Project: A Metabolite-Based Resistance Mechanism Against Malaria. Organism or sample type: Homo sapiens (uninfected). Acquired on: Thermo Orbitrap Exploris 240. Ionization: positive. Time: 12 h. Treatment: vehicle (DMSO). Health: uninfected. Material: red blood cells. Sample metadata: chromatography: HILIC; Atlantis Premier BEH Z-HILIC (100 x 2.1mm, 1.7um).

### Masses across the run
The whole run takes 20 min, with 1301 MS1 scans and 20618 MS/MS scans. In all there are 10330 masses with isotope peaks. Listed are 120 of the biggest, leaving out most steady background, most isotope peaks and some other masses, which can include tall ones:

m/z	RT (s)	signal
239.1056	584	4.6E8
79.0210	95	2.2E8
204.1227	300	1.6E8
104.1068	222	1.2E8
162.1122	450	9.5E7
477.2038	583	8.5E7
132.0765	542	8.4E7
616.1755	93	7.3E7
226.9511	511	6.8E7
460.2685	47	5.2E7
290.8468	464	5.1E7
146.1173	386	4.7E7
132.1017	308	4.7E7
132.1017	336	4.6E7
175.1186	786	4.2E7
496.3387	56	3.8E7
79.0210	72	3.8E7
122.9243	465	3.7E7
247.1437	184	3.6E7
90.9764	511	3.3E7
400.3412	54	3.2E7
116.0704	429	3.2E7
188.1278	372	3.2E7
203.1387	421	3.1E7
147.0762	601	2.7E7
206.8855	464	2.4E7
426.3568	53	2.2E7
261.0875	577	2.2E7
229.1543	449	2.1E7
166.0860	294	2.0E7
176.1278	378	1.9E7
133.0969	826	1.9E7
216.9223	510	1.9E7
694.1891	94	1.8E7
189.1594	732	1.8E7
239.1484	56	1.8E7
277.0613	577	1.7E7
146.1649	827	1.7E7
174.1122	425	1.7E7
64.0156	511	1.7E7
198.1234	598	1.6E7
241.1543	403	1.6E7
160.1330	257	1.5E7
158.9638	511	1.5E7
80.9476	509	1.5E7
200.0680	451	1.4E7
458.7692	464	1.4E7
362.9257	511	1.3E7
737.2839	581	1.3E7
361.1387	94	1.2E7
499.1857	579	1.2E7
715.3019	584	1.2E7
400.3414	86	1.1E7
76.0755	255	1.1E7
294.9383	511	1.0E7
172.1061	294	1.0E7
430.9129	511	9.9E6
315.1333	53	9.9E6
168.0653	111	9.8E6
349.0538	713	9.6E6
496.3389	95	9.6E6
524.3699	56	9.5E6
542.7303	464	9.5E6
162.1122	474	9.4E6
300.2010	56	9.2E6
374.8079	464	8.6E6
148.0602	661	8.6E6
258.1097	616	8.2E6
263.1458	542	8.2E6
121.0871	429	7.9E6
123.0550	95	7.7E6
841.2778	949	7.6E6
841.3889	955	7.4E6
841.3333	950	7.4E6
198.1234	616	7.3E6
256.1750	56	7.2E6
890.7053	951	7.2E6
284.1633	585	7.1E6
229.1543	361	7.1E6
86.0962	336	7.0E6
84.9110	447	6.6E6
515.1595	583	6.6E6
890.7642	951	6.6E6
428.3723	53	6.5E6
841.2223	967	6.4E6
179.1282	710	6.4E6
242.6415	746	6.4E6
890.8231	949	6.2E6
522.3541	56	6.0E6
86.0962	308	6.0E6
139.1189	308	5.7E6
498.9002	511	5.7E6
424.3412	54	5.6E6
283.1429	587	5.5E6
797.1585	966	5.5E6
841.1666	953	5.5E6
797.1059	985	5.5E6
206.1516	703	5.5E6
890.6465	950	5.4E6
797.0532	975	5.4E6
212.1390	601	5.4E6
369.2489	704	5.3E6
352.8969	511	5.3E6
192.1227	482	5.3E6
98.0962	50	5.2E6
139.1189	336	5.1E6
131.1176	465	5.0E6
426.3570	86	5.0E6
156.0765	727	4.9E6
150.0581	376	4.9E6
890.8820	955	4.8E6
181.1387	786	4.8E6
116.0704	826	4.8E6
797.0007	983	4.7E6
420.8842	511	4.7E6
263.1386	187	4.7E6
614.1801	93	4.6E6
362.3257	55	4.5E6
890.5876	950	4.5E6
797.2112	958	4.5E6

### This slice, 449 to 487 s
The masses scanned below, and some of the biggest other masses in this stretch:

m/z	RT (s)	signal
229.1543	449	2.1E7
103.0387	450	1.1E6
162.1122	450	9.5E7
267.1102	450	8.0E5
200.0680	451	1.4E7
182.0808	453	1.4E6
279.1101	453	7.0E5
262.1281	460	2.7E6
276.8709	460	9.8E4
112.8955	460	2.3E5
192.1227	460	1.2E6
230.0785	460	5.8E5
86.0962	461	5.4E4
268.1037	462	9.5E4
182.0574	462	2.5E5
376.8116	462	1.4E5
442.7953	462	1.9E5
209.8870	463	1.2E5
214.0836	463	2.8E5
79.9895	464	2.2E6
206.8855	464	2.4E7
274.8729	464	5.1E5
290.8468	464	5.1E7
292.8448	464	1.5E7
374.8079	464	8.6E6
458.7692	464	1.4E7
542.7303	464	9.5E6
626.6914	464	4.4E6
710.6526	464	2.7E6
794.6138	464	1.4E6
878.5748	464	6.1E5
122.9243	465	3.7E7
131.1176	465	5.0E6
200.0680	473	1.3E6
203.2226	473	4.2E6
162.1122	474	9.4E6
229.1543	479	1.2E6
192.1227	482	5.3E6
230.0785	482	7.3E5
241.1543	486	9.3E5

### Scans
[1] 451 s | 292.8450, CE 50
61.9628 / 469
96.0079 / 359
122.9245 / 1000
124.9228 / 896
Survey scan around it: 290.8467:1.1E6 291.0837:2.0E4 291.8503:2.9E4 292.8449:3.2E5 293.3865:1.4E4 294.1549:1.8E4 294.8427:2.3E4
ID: Likely inorganic or metal-containing ion. Confidence 0.80.

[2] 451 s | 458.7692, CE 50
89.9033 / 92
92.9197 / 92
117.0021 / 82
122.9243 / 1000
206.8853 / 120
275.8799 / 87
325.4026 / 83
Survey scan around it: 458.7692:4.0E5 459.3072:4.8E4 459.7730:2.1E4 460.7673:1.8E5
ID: Likely inorganic or metal-containing ion. Confidence 0.65.

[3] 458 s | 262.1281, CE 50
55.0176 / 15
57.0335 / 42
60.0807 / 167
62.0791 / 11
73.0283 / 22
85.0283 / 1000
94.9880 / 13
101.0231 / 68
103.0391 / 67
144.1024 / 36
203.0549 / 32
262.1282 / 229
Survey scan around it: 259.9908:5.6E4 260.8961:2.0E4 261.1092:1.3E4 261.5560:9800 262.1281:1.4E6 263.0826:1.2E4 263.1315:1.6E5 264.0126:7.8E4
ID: Lipid CAR 4:1;O2 (C11H19NO6, [M+H]+), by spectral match. Belongs to acylcarnitine.

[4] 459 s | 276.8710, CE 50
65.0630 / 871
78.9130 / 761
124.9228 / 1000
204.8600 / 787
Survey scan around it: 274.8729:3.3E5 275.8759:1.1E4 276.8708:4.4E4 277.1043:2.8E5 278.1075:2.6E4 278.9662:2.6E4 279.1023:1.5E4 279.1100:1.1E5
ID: Likely inorganic or metal-containing ion. Confidence 0.65. The spectrum may be mixed.

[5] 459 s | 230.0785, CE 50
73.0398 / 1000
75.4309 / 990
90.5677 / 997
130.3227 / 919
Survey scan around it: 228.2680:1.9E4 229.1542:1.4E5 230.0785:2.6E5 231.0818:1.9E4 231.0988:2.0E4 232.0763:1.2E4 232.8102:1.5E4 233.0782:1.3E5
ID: Ion formula C8H17KNO4+; adduct and structure open. Another ion of the same compound would help confirm this. Much of the strong signal is not assigned to this ion.

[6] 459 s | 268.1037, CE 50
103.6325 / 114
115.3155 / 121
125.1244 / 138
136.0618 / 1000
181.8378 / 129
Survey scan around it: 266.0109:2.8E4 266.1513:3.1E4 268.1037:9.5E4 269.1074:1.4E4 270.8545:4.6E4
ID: Ion formula C10H14N5O4+; adduct and structure open. Confidence 0.95.
Possible structures for C10H13N5O4 [M+H]+ (probability):
  2-(hydroxymethyl)-5-(2-imino-1H-purin-9-yl)oxolane-3,4-diol, N=c1nc2c(c[nH]1)ncn2C1OC(CO)C(O)C1O: 0.16
  Adenosine, Nc1ncnc2c1ncn2C1OC(CO)C(O)C1O: 0.06
  2-(6-aminopurin-9-yl)oxane-3,4,5-triol, Nc1ncnc2c1ncn2C1OCC(O)C(O)C1O: 0.06
  not listed: 0.72

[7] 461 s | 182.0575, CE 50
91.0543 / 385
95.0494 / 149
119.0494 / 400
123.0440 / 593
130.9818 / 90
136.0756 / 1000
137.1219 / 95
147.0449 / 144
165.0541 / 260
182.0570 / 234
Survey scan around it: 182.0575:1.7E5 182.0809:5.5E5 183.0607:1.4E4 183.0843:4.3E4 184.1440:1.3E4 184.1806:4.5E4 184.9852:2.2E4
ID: Ion formula C7H13KNO2+; adduct and structure open. Another ion of the same compound would help confirm this. Confidence 0.96. The spectrum may be mixed.

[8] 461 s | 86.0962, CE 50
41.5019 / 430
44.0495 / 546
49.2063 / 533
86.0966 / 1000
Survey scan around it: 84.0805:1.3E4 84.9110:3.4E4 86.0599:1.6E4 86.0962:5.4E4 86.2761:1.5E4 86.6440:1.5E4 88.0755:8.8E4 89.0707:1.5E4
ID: Ion formula C5H12N+; adduct and structure open. This scan alone may not settle the call.

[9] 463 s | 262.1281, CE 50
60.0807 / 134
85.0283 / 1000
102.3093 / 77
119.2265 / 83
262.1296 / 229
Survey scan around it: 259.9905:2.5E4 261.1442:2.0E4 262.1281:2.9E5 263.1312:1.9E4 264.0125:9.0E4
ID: Ion formula C11H20NO6+; adduct and structure open. Confidence 0.99.

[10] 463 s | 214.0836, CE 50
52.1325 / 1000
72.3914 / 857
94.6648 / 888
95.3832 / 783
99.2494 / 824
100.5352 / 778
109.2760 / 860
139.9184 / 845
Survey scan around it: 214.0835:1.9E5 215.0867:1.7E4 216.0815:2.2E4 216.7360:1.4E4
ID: Ion formula C8H17KNO3+; adduct and structure open. Another ion of the same compound would help confirm this. Much of the strong signal is not assigned to this ion.

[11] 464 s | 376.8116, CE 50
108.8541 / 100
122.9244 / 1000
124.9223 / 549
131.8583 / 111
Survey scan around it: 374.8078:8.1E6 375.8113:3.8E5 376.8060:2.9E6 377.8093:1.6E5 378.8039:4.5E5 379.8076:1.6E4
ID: Likely inorganic or metal-containing ion. Confidence 0.65. The spectrum may be mixed.

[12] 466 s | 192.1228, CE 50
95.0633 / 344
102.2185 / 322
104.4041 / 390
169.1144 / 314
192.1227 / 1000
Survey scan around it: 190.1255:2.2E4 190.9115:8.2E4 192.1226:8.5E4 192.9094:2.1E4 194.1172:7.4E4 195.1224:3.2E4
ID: Ion formula C8H18NO4+; adduct and structure open. This scan alone may not settle the call. Much of the strong signal is not assigned to this ion.

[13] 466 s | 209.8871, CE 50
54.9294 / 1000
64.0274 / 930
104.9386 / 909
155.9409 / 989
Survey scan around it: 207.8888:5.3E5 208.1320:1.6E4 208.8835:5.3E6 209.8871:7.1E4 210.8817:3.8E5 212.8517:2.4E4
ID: Likely inorganic or metal-containing ion. Confidence 0.65.

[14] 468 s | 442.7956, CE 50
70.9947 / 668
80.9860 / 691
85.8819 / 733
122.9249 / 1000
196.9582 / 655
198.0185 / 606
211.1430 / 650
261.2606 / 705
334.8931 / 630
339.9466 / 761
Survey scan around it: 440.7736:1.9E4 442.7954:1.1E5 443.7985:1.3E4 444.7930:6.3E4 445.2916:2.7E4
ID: Likely inorganic or metal-containing ion. Confidence 0.65.

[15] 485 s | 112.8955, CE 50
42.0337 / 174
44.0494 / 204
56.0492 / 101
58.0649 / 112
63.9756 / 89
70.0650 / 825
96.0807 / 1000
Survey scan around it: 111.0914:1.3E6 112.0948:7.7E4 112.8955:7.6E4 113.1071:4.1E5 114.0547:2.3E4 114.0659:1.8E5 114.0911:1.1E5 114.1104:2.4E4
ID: Unknown. The spectrum may be mixed.

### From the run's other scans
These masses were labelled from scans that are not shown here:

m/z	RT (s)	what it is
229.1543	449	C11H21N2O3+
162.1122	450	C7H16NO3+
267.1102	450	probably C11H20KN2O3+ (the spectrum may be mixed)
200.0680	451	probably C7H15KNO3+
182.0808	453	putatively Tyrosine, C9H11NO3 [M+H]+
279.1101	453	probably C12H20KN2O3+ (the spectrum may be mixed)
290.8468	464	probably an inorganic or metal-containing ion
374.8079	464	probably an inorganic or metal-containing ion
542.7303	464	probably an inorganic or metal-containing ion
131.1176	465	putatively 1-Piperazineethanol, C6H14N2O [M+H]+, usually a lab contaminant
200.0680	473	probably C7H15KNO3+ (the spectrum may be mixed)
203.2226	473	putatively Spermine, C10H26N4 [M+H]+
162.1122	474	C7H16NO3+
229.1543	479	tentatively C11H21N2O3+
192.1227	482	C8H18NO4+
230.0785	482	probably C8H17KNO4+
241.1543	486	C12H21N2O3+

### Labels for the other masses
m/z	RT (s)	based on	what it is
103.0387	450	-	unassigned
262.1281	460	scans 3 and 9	putatively CAR 4:1;O2, C11H19NO6 [M+H]+
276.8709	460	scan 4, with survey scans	probably an isotope peak of 274.8729
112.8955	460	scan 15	unassigned
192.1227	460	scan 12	probably C8H18NO4+ (the spectrum may be mixed)
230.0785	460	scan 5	probably C8H17KNO4+ (the spectrum may be mixed)
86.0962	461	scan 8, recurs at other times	probably C5H12N+ (perhaps background, or a peak's tail)
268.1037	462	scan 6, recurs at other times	C10H14N5O4+ (perhaps background, or a peak's tail)
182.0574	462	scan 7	probably C7H13KNO2+ (the spectrum may be mixed)
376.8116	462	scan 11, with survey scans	probably an isotope peak of 374.8079
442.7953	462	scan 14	probably an inorganic or metal-containing ion
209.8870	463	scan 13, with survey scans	probably an isotope peak of 206.8855
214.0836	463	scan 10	probably C8H17KNO3+ (the spectrum may be mixed)
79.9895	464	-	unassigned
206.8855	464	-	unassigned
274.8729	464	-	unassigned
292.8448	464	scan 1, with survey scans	probably an isotope peak of 290.8468
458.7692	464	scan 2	probably an inorganic or metal-containing ion
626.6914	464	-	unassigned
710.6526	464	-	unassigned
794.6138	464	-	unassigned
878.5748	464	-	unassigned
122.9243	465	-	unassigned